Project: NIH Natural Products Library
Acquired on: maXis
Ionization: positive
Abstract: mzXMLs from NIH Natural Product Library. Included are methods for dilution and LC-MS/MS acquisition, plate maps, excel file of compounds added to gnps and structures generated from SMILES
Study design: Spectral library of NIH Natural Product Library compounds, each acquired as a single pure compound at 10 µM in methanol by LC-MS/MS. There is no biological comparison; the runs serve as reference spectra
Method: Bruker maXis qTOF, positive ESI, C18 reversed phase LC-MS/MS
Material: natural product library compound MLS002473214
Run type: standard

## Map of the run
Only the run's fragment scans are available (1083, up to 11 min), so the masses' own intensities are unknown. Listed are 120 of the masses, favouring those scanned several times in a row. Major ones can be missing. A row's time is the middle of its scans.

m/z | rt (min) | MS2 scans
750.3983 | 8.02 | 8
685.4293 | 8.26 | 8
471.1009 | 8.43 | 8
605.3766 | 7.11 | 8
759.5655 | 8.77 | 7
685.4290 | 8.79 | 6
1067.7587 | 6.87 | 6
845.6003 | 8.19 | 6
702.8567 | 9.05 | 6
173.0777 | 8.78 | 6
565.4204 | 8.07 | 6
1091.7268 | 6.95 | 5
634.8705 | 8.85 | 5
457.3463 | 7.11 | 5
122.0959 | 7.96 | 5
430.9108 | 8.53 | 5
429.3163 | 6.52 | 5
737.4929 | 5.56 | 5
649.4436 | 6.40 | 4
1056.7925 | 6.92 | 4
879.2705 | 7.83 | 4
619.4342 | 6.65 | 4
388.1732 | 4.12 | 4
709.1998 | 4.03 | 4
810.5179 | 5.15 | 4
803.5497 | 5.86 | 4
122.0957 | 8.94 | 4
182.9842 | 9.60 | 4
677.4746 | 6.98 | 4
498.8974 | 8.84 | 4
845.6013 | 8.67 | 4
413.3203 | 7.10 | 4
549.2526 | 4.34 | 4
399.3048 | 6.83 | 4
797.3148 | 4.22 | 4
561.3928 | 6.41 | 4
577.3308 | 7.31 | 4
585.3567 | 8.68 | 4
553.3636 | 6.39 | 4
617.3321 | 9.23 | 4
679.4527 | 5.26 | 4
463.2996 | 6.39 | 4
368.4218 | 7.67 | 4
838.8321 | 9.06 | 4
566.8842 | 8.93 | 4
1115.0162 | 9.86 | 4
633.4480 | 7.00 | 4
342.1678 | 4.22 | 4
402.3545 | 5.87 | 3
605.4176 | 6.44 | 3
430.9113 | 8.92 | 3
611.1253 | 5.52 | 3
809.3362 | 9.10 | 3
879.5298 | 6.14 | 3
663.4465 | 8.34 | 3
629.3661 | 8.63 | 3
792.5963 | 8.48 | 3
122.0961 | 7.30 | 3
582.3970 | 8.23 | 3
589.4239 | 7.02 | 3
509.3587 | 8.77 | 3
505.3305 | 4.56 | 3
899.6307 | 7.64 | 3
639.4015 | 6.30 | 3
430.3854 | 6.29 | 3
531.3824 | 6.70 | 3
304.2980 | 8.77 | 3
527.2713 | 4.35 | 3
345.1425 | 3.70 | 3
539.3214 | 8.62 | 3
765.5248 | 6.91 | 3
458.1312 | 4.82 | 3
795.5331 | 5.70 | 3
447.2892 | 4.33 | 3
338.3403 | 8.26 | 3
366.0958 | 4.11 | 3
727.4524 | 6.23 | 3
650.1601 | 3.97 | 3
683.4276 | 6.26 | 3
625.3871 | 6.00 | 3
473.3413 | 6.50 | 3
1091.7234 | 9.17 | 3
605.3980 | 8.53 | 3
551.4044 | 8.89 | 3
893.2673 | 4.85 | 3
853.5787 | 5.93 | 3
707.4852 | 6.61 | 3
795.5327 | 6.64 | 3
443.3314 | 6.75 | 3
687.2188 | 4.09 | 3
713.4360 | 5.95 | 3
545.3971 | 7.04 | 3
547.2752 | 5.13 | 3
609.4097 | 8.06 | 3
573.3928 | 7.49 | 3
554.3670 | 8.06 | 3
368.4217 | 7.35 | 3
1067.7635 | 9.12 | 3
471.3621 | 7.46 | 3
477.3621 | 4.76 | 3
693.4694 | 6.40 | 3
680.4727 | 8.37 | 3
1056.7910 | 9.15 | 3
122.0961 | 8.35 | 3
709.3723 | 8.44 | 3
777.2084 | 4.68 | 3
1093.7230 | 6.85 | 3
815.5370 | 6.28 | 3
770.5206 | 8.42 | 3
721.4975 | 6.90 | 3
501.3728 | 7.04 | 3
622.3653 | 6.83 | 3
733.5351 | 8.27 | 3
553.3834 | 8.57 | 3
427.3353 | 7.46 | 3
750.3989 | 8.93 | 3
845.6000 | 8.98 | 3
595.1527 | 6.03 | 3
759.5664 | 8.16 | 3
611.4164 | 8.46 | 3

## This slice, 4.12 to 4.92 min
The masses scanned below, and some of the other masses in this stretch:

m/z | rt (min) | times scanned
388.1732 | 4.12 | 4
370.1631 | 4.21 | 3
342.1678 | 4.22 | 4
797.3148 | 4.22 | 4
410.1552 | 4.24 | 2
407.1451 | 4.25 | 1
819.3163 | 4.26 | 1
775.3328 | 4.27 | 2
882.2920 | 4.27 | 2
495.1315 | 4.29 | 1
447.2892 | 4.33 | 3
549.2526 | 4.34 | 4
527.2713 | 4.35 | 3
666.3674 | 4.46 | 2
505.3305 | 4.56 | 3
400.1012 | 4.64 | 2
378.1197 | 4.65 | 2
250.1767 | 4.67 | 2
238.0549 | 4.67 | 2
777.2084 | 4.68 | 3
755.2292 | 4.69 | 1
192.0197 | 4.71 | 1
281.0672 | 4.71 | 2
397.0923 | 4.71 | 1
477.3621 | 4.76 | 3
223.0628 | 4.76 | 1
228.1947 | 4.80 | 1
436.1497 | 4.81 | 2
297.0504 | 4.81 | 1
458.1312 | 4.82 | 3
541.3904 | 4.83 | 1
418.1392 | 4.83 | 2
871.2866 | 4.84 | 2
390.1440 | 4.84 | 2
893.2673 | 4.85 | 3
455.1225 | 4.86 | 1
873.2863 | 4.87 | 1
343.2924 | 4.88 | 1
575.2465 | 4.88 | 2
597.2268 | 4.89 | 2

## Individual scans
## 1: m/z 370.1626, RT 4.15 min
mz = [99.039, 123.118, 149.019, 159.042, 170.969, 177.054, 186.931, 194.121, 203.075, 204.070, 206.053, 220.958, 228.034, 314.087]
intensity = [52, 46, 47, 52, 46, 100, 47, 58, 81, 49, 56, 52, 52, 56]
Ion formula probably C21H24NO5+. This ion alone may not settle the call. Some main peaks are unassigned, so the spectrum may be mixed.

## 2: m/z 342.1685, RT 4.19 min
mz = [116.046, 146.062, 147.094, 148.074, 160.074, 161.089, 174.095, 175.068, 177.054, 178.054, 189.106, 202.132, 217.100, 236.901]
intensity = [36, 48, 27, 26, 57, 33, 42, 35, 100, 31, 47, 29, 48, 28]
Ion formula probably C20H24NO4+. Possibly formed in the source. Some main peaks are unassigned, so the spectrum may be mixed.

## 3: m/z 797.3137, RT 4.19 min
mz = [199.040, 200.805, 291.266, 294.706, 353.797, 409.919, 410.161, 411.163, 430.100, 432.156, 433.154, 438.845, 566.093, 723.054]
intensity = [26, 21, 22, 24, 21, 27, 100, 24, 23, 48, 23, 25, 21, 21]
Tentatively Cc1cc(=O)oc2cc(OC(C)C(=O)NCC3CCC(C(=O)O)CC3)ccc12 or a related isomer (C21H25NO6, [2M+Na]+). This ion alone may not settle the call.
Peaks: 199.040 C12H7O3+

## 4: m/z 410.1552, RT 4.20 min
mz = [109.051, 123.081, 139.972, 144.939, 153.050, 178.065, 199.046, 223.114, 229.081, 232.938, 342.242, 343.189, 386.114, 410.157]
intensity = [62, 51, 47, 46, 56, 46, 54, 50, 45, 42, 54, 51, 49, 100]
Elutes with scan 3, and the two masses fit one molecule, C21H25NO6, as [2M+Na]+ there and [M+Na]+ here. So this ion is probably C21H25NNaO6+.

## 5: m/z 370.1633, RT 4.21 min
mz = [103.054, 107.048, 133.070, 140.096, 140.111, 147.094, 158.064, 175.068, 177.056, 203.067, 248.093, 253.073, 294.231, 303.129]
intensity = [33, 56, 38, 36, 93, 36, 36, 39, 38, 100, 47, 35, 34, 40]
Ion formula probably C21H24NO5+. Some main peaks are unassigned, so the spectrum may be mixed.

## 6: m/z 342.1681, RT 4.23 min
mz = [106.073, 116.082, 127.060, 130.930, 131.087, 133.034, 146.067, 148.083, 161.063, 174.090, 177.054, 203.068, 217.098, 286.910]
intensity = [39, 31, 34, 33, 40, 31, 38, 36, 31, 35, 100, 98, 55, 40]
Ion formula probably C20H24NO4+. Possibly formed in the source. Some main peaks are unassigned, so the spectrum may be mixed.

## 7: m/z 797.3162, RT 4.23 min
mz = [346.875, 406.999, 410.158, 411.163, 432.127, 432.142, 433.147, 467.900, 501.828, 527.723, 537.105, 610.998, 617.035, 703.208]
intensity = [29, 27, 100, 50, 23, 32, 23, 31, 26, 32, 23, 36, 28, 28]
The ion is C42H50N2NaO12+. This ion alone may not settle the call. Some main peaks are unassigned, so the spectrum may be mixed.

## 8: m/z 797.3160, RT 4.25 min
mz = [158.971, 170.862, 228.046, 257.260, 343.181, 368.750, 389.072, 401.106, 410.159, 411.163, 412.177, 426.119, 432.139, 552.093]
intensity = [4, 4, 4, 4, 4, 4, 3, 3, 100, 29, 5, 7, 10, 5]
Tentatively Cc1cc(=O)oc2cc(OC(C)C(=O)NCC3CCC(C(=O)O)CC3)ccc12 or a related isomer (C21H25NO6, [2M+Na]+). This ion alone may not settle the call.
Peaks: 257.260 C15H33N2O+; 552.093 C28H19NNaO10+

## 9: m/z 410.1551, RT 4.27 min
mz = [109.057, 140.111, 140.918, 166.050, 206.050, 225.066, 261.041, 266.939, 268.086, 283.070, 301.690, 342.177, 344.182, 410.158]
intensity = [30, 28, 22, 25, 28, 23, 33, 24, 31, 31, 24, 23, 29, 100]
Elutes with scan 3, and together they fit one molecule, C21H25NO6, as [2M+Na]+ there and [M+Na]+ here. So this ion is probably C21H25NNaO6+.

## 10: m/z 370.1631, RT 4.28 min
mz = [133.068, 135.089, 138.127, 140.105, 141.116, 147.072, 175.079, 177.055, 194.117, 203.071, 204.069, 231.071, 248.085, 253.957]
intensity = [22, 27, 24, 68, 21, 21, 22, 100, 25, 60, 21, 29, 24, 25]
The ion is C21H24NO5+.

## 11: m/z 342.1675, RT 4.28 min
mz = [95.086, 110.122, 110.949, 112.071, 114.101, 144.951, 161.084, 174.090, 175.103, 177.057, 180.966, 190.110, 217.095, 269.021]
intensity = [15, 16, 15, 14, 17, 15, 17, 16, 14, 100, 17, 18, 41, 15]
Ion formula probably C20H24NO4+. Possibly formed in the source. Some main peaks are unassigned, so the spectrum may be mixed.

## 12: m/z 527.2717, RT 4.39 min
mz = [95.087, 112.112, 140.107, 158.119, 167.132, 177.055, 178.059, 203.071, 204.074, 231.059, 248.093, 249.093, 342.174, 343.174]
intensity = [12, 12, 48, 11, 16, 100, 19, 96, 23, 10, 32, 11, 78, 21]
Fragments with one fitting formula: 112.112 C7H14N+, 95.087 C7H11+. Ranked ion formulas (unconfirmed): C29H39N2O7+, score 0.29; C26H43N2O7S+, score 0.10. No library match. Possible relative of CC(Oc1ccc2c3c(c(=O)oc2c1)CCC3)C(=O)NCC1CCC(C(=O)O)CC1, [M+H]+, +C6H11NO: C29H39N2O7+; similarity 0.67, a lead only.

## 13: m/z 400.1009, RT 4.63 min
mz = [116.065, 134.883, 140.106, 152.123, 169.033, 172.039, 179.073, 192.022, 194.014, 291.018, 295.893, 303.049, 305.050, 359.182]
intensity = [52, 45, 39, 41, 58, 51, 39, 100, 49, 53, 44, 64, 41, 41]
[M+Na]+ of C18H20ClN3O4; probably CC(NC(=O)c1cc2cc(Cl)ccc2n1C)C(=O)N1CCCC1C(=O)O or a near isomer. Likely class: Carboxylic acids and derivatives. This ion alone may not settle the call.
Peaks: 179.073 C10H11O3+; 303.049 C13H13ClN2NaO3+; 305.050 C18H10ClN2O+

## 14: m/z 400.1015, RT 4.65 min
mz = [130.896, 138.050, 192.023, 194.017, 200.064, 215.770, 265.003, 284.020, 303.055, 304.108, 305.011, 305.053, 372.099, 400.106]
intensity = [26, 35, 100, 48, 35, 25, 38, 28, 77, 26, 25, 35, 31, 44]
[M+Na]+ of C18H20ClN3O4; probably CC(NC(=O)c1cc2cc(Cl)ccc2n1C)C(=O)N1CCCC1C(=O)O or a near isomer. This ion alone may not settle the call.
Peaks: 192.023 C10H7ClNO+; 194.017 C5H5N3NaO4+; 200.064 C5H11N3NaO4+; 284.020 C12H8ClN3NaO2+; 305.053 C14H15ClNaO4+; 400.106 precursor

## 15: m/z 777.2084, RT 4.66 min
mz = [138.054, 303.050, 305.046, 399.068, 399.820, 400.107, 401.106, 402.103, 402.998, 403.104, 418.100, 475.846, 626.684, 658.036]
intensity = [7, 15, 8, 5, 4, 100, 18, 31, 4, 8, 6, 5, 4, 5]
Appears at about the same time as scan 13, and the two masses fit one molecule, C18H20ClN3O4, as [M+Na]+ there and [2M+Na]+ here. Tentatively CC(NC(=O)c1cc2cc(Cl)ccc2n1C)C(=O)N1CCCC1C(=O)O or a related isomer (C18H20ClN3O4, [2M+Na]+). This ion alone may not settle the call.

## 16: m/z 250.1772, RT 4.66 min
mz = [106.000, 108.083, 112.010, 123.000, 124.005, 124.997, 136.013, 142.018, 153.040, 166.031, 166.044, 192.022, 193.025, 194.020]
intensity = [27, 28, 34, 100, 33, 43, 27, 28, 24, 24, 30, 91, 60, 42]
Ion formula probably C13H25NNaO2+. This ion alone may not settle the call. Some main peaks are unassigned, so the spectrum may be mixed.

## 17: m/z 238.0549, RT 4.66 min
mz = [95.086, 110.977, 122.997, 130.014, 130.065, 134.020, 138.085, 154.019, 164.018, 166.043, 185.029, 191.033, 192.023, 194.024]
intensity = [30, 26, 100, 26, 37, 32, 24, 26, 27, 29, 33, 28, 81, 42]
Fragments with one fitting formula: 95.086 C7H11+. No formula scored well. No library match.

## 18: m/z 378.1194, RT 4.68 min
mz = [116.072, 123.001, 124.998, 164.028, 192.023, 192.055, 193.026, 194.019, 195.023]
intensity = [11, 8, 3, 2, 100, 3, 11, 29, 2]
Elutes with scan 13, and the two masses fit one molecule, C18H20ClN3O4, as [M+Na]+ there and [M+H]+ here. C18H20ClN3O4, [M+H]+, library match (level 2). SMILES CC(NC(=O)c1cc2cc(Cl)ccc2n1C)C(=O)N1CCCC1C(=O)O.
Peaks: 116.072 C5H10NO2+ (piece *N1CCCC1C(=O)O); 123.001 C7H4Cl+; 124.998 C4HN2O3+; 164.028 C9H7ClN+ (piece *c1cc2cc(Cl)ccc2n1C); 192.023 C10H7ClNO+ (piece *C(=O)c1cc2cc(Cl)ccc2n1C); 194.019 C7H4N3O4+

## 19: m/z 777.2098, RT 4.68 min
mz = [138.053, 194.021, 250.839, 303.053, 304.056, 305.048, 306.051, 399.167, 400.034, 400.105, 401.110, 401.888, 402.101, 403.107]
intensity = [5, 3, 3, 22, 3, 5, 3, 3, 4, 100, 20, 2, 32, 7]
Elutes with scan 13, and the two masses fit one molecule, C18H20ClN3O4, as [M+Na]+ there and [2M+Na]+ here. Tentatively CC(NC(=O)c1cc2cc(Cl)ccc2n1C)C(=O)N1CCCC1C(=O)O or a related isomer (C18H20ClN3O4, [2M+Na]+). This ion alone may not settle the call.

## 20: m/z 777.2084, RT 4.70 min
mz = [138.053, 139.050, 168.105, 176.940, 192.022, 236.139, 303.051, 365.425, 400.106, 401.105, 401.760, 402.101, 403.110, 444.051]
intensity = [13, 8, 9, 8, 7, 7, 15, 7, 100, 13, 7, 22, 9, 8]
Appears at about the same time as scan 13, and the two masses fit one molecule, C18H20ClN3O4, as [M+Na]+ there and [2M+Na]+ here. Tentatively CC(NC(=O)c1cc2cc(Cl)ccc2n1C)C(=O)N1CCCC1C(=O)O or a related isomer (C18H20ClN3O4, [2M+Na]+). This ion alone may not settle the call.

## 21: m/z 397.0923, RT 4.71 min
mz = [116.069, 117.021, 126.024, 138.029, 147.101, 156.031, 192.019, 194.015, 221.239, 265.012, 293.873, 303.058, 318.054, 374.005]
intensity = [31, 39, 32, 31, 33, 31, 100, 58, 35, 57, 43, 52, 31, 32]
Neutral losses: C8H13NO5 to 194.015. Fragments with one fitting formula: 116.069 C5H10NO2+. No formula scored well. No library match.

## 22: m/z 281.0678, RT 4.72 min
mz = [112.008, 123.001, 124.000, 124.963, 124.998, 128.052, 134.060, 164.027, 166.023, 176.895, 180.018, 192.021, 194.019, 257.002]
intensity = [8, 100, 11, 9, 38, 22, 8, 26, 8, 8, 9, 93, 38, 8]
Ion formula probably C13H14ClN2O3+.
Ranked candidates for C13H13ClN2O3 [M+H]+: 2-[(5-chloro-1-methylindole-2-carbonyl)amino]propanoic acid, CC(NC(=O)c1cc2cc(Cl)ccc2n1C)C(=O)O (14%); something else (86%)
Peaks: 123.001 C7H4Cl+; 124.998 C4HN2O3+; 134.060 C8H8NO+; 164.027 C9H7ClN+; 192.021 C10H7ClNO+

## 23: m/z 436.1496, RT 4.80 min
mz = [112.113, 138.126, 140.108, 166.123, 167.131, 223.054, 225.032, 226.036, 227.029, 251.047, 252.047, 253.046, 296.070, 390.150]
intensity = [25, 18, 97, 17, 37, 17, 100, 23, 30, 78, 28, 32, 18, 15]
Ion C22H27ClNO6+, likely [M+H]+ of C22H26ClNO6; structure open. Likely class: Coumarins and derivatives.
Ranked candidates for C22H26ClNO6 [M+H]+: CCc1cc(=O)oc2cc(OC(C)C(=O)NCC3CCC(C(=O)O)CC3)c(Cl)cc12 (17%); Cc1c(C)c2cc(Cl)c(OC(C)C(=O)NCC3CCC(C(=O)O)CC3)cc2oc1=O (4%); something else (79%)
Peaks: 112.113 C7H14N+; 140.108 C8H14NO+; 166.123 C10H16NO+; 251.047 C13H12ClO3+; 253.046 C9H14ClO6+; 296.070 C14H15ClNO4+; 390.150 C21H25ClNO4+

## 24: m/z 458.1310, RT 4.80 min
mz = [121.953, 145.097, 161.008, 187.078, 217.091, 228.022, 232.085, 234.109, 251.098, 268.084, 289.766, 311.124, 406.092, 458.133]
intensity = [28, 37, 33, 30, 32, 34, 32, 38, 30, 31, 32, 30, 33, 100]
Appears at about the same time as scan 23, and together they fit one molecule, C22H26ClNO6, as [M+H]+ there and [M+Na]+ here. The ion is then C22H26ClNNaO6+.
Peaks: 228.022 C13H7ClNO+; 232.085 C12H16ClNNa+; 234.109 C11H17NNaO3+; 458.133 precursor

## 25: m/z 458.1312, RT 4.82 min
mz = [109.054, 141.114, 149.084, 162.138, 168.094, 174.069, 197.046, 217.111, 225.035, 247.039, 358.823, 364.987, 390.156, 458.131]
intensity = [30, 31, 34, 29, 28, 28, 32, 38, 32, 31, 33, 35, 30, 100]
Elutes with scan 23, and the two masses fit one molecule, C22H26ClNO6, as [M+H]+ there and [M+Na]+ here. So this ion is probably C22H26ClNNaO6+.
Peaks: 174.069 C8H13ClNO+; 197.046 C9H9O5+; 458.131 precursor

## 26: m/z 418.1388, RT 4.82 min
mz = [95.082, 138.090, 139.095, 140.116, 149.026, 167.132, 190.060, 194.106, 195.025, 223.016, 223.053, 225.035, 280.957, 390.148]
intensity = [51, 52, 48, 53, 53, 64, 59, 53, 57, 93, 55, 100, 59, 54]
Ion formula probably C22H25ClNO5+.
Peaks: 223.016 C11H8ClO3+; 390.148 C21H25ClNO4+

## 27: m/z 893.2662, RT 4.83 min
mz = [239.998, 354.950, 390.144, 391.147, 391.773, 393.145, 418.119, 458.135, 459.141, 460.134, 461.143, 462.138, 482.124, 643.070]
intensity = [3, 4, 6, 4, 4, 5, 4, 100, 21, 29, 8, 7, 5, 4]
Comes out with scan 23, and the two masses fit one molecule, C22H26ClNO6, as [M+H]+ there and [2M+Na]+ here. That would make the ion C44H52Cl2N2NaO12+.

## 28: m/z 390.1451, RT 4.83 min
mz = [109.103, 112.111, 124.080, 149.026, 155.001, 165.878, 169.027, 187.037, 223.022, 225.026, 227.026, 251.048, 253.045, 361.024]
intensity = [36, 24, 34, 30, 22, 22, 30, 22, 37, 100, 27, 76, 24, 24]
Ion formula probably C21H25ClNO4+. Possibly formed in the source.

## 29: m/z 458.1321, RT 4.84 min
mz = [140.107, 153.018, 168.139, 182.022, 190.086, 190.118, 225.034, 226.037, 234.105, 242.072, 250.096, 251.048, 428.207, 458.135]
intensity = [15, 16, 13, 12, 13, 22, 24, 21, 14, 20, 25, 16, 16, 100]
Elutes with scan 23, and together they fit one molecule, C22H26ClNO6, as [M+H]+ there and [M+Na]+ here. That would make the ion C22H26ClNNaO6+.
Peaks: 140.107 C8H14NO+; 168.139 C10H18NO+; 226.037 C9H8NO6+; 250.096 C12H18ClNNaO+; 458.135 precursor

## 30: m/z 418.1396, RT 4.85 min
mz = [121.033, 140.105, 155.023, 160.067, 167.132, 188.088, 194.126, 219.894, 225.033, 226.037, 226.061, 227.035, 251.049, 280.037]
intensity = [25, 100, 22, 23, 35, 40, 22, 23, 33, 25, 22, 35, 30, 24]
Ion formula probably C22H25ClNO5+.
Peaks: 227.035 C13H7O4+; 251.049 C13H12ClO3+; 280.037 C13H11ClNO4+

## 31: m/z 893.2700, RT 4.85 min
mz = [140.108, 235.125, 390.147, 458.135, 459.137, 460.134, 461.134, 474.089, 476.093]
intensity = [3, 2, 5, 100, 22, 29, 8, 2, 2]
Appears at about the same time as scan 23, and together they fit one molecule, C22H26ClNO6, as [M+H]+ there and [2M+Na]+ here. That would make the ion C44H52Cl2N2NaO12+.

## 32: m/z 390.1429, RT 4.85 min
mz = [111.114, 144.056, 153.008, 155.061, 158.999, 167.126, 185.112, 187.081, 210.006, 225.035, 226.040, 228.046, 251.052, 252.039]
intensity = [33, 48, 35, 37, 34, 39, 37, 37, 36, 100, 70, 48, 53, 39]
Ion formula probably C21H25ClNO4+. Possibly formed in the source. Some main peaks are unassigned, so the spectrum may be mixed.

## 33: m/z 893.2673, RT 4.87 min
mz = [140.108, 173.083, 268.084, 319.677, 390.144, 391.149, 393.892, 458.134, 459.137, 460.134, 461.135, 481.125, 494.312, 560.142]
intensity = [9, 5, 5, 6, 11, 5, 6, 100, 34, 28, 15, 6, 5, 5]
Comes out with scan 23, and the two masses fit one molecule, C22H26ClNO6, as [M+H]+ there and [2M+Na]+ here. So this ion is probably C44H52Cl2N2NaO12+.
Peaks: 140.108 C8H14NO+

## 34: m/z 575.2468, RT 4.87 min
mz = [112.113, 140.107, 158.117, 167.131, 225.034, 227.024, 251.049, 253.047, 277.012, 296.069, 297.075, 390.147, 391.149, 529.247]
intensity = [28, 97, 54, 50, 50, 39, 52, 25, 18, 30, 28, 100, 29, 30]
Neutral losses: CH2O2 to 529.247. Fragments with one fitting formula: 112.113 C7H14N+. No formula scored well. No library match.

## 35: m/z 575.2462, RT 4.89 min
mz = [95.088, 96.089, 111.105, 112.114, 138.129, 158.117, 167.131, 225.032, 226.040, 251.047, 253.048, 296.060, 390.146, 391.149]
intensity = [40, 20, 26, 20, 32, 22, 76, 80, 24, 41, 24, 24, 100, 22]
Fragments with one fitting formula: 138.129 C9H16N+, 112.114 C7H14N+. No formula scored well. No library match.

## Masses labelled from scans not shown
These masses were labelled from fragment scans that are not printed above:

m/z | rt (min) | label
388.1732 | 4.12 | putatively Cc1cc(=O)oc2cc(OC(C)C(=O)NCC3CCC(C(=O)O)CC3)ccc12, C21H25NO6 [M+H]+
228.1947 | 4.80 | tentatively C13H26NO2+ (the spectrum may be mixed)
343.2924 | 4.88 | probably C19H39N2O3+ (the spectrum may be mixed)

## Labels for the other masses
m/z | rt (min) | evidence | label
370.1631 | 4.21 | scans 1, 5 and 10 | tentatively C21H24NO5+ (the spectrum may be mixed)
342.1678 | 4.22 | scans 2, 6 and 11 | tentatively C20H24NO4+ (the spectrum may be mixed)
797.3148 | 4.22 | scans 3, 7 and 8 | tentatively Cc1cc(=O)oc2cc(OC(C)C(=O)NCC3CCC(C(=O)O)CC3)ccc12 or an isomer, C21H25NO6 [2M+Na]+
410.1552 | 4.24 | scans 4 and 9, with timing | probably [M+Na]+ of the molecule that gives 797.3148 (C21H25NO6)
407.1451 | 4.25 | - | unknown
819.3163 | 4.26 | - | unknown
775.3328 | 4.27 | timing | probably [2M+H]+ of the molecule that gives 797.3148 (C21H25NO6)
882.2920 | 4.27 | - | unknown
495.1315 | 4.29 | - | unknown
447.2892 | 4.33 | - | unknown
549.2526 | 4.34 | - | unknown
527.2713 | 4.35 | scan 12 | unknown
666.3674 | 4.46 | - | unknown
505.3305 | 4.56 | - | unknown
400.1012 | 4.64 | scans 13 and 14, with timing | probably [M+Na]+ of the molecule that gives 378.1197 (C18H20ClN3O4)
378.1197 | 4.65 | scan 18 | putatively CC(NC(=O)c1cc2cc(Cl)ccc2n1C)C(=O)N1CCCC1C(=O)O, C18H20ClN3O4 [M+H]+
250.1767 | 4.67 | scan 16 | tentatively C13H25NNaO2+ (the spectrum may be mixed)
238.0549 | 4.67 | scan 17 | unknown
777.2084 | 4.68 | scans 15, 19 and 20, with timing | probably [2M+Na]+ of the molecule that gives 378.1197 (C18H20ClN3O4)
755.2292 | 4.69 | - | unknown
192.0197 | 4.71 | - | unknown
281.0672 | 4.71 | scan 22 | tentatively C13H14ClN2O3+
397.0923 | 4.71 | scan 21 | unknown
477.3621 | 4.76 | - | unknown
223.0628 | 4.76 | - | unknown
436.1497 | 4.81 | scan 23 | probably C22H26ClNO6 [M+H]+
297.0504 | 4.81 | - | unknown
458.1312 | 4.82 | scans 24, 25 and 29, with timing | probably [M+Na]+ of the molecule that gives 436.1497 (C22H26ClNO6)
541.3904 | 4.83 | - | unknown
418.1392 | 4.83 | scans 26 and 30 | tentatively C22H25ClNO5+
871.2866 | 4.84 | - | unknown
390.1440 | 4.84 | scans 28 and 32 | tentatively C21H25ClNO4+
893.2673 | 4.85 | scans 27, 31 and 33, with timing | probably [2M+Na]+ of the molecule that gives 436.1497 (C22H26ClNO6)
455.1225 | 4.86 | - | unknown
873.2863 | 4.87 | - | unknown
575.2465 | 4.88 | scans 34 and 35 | unknown
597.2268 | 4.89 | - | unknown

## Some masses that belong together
- At 4.22 min, 3 masses probably come from one molecule, tentatively Cc1cc(=O)oc2cc(OC(C)C(=O)NCC3CCC(C(=O)O)CC3)ccc12 or an isomer (C21H25NO6): 797.3148 [2M+Na]+, 410.1552 [M+Na]+ and 775.3328 [2M+H]+.
- At 4.65 min, 3 masses probably come from one molecule, putatively CC(NC(=O)c1cc2cc(Cl)ccc2n1C)C(=O)N1CCCC1C(=O)O (C18H20ClN3O4): 378.1197 [M+H]+, 400.1012 [M+Na]+ and 777.2084 [2M+Na]+.
- At 4.81 min, 3 masses probably come from one molecule, C22H26ClNO6: 436.1497 [M+H]+, 458.1312 [M+Na]+ and 893.2673 [2M+Na]+.